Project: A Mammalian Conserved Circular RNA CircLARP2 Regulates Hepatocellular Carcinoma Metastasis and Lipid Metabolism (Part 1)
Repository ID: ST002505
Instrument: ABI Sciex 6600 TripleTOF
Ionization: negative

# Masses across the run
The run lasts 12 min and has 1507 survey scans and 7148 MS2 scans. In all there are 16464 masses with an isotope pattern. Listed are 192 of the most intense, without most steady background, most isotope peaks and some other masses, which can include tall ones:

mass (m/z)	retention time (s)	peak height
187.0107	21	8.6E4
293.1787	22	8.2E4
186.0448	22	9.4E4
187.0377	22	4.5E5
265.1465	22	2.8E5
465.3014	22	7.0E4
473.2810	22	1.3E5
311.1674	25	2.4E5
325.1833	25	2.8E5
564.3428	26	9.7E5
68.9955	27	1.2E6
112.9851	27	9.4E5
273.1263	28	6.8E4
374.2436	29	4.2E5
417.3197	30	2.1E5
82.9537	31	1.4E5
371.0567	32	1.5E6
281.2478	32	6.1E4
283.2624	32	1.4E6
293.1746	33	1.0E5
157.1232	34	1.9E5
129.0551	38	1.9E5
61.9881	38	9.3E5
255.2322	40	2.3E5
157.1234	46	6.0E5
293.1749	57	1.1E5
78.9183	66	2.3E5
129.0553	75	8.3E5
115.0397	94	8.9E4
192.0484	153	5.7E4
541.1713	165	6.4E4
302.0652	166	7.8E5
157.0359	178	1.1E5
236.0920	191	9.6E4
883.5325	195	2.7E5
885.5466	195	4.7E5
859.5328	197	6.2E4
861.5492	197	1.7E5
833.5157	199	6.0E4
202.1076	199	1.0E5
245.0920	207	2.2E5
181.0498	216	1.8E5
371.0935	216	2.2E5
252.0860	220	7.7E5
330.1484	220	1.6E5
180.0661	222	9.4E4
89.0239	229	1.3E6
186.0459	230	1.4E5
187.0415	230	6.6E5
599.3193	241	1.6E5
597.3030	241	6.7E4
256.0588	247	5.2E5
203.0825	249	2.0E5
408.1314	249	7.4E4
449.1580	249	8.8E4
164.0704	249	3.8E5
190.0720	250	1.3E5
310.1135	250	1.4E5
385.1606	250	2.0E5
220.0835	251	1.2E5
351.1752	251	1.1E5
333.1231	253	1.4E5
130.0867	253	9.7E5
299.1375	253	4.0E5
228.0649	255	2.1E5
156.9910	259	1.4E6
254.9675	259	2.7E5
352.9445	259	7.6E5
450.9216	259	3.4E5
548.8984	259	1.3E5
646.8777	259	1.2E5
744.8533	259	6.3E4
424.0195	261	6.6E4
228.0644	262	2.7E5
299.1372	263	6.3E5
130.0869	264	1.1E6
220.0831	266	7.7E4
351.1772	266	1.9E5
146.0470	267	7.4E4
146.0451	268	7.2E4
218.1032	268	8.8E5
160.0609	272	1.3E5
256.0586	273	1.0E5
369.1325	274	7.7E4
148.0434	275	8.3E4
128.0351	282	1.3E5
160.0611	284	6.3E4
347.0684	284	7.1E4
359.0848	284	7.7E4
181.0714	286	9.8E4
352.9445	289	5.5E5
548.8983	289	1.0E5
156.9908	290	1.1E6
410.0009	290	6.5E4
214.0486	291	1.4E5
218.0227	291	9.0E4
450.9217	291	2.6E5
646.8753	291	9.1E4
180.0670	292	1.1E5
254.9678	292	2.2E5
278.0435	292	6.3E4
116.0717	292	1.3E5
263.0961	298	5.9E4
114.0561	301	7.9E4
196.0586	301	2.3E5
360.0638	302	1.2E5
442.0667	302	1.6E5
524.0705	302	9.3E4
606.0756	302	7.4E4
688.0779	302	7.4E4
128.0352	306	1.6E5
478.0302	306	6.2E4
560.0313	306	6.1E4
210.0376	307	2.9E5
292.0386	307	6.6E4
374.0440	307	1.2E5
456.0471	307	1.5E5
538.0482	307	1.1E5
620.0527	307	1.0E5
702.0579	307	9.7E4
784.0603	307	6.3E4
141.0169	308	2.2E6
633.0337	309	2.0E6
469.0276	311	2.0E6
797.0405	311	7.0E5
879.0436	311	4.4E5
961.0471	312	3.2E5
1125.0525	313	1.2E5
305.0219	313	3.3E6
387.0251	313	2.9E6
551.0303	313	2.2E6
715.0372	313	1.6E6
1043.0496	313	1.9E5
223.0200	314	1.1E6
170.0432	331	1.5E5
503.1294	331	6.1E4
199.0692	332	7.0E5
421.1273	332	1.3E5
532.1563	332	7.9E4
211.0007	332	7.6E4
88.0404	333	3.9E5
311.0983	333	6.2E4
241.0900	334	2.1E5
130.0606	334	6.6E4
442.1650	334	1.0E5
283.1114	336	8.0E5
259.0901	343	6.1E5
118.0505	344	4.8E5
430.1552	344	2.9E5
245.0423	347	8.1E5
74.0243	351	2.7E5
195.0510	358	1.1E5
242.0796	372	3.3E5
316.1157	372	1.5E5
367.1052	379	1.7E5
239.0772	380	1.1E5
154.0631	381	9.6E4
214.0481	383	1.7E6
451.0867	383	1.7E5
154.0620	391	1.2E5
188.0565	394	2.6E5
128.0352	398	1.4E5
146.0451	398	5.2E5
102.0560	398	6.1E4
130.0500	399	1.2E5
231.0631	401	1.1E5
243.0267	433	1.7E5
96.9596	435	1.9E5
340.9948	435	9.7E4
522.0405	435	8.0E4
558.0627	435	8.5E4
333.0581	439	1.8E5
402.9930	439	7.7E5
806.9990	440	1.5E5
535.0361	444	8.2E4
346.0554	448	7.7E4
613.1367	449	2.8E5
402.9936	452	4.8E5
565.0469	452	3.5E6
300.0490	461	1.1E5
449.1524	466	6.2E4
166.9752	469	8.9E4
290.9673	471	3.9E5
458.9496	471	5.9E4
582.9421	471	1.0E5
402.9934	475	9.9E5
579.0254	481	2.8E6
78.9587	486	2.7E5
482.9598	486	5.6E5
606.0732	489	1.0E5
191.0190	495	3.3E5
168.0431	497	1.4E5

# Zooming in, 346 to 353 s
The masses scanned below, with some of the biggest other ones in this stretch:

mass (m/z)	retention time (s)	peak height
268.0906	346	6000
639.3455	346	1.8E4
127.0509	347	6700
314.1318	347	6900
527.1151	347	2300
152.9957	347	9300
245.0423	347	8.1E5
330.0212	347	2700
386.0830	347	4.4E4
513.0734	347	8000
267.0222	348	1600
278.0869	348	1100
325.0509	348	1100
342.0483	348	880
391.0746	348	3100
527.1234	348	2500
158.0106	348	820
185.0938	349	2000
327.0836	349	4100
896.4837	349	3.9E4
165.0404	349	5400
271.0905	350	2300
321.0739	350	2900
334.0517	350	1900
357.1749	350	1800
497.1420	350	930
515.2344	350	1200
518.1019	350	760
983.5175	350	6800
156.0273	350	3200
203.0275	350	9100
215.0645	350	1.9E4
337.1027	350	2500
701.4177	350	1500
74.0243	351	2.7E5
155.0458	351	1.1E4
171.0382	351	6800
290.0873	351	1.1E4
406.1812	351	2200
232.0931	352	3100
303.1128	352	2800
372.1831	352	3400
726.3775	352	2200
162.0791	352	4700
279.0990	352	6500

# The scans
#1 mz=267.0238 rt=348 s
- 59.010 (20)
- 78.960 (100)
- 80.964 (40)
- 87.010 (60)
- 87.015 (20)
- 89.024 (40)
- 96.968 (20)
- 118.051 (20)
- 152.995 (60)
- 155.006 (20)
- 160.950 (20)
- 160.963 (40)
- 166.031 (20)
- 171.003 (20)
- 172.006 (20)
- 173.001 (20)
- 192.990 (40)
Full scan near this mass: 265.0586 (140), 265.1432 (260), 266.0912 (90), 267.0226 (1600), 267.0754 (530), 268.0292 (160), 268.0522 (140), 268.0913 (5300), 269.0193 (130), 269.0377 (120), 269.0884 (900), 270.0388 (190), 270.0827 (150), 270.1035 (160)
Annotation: [M+Na-2H]- of C6H15O8P; best candidate, uncertain: glycero-3-phospho-(1'-glycerol), O=P(O)(OCC(O)CO)OCC(O)CO. This ion alone may not settle the call. Estimated probability 0.56.
Peak formulas, by exact mass: 78.960: O3P- (loss of C6H13NaO5); 87.010: C3H3O3-; 89.024: C3H5O3- (loss of C3H8NaO5P); 96.968: H2O4P- (loss of C6H11NaO4); 152.995: C3H6O5P- (loss of C3H7NaO3); 160.963: C2H3NaO5P- (loss of C4H10O3); 173.001: C6H6O4P-

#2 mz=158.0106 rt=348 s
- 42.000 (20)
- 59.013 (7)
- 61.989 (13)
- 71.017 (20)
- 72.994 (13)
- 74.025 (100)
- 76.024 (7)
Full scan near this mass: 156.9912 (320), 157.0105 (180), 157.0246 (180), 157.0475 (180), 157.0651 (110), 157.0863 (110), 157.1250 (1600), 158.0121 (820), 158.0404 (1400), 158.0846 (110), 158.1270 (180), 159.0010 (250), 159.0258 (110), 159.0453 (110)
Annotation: Formula candidates: C5H4NO5-, score 0.56. Under C5H4NO5-: fragments: 74.025 C2H4NO2-, 72.994 C2HO3-, 59.013 C2H3O2-, 42.000 CNO-. The spectrum may be mixed.

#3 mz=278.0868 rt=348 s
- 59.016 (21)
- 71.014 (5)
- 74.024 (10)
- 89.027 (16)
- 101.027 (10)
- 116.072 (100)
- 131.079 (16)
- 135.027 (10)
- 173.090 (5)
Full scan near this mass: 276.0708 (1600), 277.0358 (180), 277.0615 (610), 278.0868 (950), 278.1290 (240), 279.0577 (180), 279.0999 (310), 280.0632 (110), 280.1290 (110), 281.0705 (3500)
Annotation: Formula candidates: C14H16NO3S-, score 0.35. Small ions: 116.072 C5H10NO2-, 74.024 C2H4NO2-, 71.014 C3H3O2-.

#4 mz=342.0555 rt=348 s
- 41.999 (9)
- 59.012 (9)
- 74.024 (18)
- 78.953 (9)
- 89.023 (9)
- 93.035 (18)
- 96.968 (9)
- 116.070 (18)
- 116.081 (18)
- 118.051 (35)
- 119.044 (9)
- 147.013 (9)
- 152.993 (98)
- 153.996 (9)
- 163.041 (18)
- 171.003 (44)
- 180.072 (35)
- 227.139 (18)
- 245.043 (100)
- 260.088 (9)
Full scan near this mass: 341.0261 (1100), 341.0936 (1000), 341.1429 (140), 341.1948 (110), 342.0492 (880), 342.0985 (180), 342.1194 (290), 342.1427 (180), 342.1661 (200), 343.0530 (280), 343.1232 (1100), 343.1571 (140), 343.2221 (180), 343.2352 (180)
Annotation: Formula candidates: C16H12N3O4S-, score 0.60. The first would be C16H13N3O4S as [M-H]-. Under C16H12N3O4S-: fragment formulas: 163.041 C9H7O3-, 93.035 C6H5O-, 74.024 C2H4NO2-, 41.999 CNO-.

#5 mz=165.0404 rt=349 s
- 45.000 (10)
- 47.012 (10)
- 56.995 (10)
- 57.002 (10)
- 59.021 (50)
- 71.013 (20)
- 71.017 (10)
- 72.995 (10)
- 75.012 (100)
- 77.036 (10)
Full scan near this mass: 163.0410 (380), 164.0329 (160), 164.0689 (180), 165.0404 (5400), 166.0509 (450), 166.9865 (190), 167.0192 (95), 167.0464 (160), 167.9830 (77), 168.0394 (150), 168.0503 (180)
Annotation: Tentative composition C5H9O6-. A better scan would help confirm this. Some main peaks are unassigned, so the spectrum may be mixed.

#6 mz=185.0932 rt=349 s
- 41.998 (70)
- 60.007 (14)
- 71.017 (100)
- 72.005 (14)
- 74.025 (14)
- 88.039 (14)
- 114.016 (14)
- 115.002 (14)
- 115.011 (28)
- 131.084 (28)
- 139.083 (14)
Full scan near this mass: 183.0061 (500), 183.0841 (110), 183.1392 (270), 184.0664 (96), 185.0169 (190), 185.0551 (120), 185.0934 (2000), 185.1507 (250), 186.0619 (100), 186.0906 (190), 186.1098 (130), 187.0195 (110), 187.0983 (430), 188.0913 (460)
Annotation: Tentative composition C8H13N2O3-. A better scan would help confirm this. Some main peaks are unassigned, so the spectrum may be mixed.

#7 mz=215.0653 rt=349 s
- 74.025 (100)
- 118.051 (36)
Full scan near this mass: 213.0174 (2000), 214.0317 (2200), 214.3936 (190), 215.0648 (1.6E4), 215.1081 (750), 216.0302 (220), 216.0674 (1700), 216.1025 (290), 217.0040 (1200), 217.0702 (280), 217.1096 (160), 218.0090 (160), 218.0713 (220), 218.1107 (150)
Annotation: Formula candidates: C8H11N2O5-, score 0.28. Small ions: 74.025 C2H4NO2-.

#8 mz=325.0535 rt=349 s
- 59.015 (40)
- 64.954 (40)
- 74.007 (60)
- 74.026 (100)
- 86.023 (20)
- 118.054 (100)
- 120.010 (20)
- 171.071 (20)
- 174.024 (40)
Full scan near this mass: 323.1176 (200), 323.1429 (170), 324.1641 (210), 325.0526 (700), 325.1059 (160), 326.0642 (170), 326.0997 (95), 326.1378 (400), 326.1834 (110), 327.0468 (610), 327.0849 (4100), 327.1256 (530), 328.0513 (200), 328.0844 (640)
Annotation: Formula candidates: C13H14ClN4O2S-, score 0.20; C10H17N2O6S2-, score 0.09. Small ions: 86.023 C3H4NO2-, 74.026 C2H4NO2-, 59.015 C2H3O2-.

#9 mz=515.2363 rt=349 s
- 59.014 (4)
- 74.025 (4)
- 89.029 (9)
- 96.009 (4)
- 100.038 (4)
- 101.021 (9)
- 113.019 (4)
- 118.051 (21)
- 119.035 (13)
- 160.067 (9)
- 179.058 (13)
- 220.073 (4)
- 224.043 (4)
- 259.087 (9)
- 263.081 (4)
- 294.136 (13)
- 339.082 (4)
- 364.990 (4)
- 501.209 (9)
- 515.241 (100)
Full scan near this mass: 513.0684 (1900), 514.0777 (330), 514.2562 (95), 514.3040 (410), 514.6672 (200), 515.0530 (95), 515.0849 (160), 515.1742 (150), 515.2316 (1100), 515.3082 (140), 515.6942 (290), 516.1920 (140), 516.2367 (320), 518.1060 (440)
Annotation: Small ions: 74.025 C2H4NO2-, 59.014 C2H3O2-. The spectrum may be mixed.

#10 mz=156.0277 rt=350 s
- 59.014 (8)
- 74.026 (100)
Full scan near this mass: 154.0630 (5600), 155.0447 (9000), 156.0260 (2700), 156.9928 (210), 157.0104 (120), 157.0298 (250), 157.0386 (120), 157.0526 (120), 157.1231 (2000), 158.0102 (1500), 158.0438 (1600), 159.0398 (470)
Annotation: Tentative composition C4H7NNaO4-. This ion alone may not settle the call. Estimated probability 0.68.
Peak formulas, by exact mass: 59.014: C2H3O2- (loss of C2H4NNaO2); 74.026: C2H4NO2- (loss of C2H3NaO2)

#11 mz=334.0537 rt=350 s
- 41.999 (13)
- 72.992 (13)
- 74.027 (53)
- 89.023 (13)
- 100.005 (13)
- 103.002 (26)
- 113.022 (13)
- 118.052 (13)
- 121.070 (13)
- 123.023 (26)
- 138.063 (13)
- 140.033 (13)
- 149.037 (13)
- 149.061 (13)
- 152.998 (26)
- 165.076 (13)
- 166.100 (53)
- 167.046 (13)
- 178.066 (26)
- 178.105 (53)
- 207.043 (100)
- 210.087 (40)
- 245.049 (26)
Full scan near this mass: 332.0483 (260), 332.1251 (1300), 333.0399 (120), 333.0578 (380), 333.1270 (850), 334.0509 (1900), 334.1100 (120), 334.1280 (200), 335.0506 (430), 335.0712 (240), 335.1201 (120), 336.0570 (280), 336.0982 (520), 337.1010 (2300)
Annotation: Tentative composition C9H13N5O7P-. A better scan would help confirm this. Estimated probability 0.74.
Peak formulas, by exact mass: 41.999: CNO-; 72.992: C2HO3-; 123.023: C3H8O3P-; 149.037: C5H10O3P- (loss of C4H3N5O4); 166.100: C8H12N3O- (loss of CHN2O6P)

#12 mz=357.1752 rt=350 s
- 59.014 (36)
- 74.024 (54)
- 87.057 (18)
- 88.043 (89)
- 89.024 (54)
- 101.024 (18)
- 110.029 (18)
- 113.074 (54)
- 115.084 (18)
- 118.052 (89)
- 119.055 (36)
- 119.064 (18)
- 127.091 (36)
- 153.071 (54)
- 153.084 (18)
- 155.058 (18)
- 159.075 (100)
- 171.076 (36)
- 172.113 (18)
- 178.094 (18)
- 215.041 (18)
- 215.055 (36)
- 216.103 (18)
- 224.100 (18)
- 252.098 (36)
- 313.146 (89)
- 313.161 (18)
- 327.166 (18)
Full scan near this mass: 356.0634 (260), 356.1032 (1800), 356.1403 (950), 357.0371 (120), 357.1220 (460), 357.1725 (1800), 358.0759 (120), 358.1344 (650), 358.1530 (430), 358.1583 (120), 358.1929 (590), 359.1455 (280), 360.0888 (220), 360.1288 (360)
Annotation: Losses from the precursor: CH2O to 327.166. Small ions: 89.024 C3H5O3-, 87.057 C3H7N2O-, 74.024 C2H4NO2-, 59.014 C2H3O2-.

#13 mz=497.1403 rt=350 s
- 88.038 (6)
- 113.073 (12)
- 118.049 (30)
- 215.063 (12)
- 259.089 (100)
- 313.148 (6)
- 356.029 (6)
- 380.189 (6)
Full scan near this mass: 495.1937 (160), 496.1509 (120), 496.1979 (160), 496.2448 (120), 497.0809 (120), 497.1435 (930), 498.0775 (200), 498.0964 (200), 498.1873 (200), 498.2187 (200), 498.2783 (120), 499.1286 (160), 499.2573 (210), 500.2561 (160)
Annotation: Small ions: 118.049 C4H8NO3-, 113.073 C5H9N2O-.

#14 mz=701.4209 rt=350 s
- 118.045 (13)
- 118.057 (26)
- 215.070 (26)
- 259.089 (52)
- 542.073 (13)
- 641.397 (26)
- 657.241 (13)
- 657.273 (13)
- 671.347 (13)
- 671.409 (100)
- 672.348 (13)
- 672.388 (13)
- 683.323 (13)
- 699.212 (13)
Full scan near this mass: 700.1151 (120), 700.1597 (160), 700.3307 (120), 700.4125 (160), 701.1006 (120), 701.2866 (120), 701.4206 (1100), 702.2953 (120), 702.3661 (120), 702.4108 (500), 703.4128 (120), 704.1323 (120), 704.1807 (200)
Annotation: Losses from the precursor: CH2O to 671.409, C2H4O2 to 641.397.

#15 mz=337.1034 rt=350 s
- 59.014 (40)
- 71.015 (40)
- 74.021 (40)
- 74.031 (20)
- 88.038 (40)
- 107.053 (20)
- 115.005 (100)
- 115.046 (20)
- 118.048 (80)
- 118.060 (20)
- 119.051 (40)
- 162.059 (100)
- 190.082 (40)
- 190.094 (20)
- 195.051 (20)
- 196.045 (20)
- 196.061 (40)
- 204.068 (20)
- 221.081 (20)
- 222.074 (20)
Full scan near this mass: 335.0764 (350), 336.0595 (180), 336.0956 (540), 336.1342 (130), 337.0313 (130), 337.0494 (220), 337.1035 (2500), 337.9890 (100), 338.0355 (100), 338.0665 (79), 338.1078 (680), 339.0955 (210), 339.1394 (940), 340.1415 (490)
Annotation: Tentative composition C15H17N2O7-. A better scan would help confirm this.

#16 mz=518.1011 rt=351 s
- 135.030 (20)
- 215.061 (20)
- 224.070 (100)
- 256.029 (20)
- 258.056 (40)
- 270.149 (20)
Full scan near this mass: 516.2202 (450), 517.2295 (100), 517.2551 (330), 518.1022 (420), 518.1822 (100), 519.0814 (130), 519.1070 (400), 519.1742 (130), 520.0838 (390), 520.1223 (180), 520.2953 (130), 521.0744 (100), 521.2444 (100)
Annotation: Unassigned.

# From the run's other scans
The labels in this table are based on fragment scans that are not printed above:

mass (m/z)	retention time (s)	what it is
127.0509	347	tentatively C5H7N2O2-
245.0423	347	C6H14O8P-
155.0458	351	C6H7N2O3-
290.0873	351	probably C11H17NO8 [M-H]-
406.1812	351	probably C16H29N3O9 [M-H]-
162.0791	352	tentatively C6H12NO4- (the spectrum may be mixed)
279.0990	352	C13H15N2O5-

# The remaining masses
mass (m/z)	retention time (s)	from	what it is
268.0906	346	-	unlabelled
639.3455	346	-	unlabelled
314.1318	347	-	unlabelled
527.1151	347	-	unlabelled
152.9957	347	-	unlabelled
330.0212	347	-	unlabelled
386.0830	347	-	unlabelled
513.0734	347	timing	probably [2M+Na-2H]- of the molecule that gives 245.0423 (C6H15O8P)
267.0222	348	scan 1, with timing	probably [M+Na-2H]- of the molecule that gives 245.0423 (C6H15O8P)
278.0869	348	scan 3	unlabelled
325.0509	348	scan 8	unlabelled
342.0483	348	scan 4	unlabelled
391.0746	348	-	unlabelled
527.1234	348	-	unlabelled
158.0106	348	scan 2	unlabelled
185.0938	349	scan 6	tentatively C8H13N2O3- (the spectrum may be mixed)
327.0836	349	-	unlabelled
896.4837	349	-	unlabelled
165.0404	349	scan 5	tentatively C5H9O6- (the spectrum may be mixed)
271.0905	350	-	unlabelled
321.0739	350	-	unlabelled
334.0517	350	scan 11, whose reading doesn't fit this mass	unlabelled
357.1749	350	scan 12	unlabelled
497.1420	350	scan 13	unlabelled
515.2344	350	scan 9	unlabelled
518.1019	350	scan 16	unlabelled
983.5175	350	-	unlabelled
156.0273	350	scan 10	tentatively C4H7NNaO4-
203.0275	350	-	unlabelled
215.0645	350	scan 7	unlabelled
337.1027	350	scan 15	tentatively C15H17N2O7-
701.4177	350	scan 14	unlabelled
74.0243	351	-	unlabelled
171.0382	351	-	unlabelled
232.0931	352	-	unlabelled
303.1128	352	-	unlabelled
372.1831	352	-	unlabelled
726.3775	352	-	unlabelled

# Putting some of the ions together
- At 347 s, 3 masses probably come from one molecule, C6H15O8P: 245.0423 [M-H]-, 267.0222 [M+Na-2H]- and 513.0734 [2M+Na-2H]-.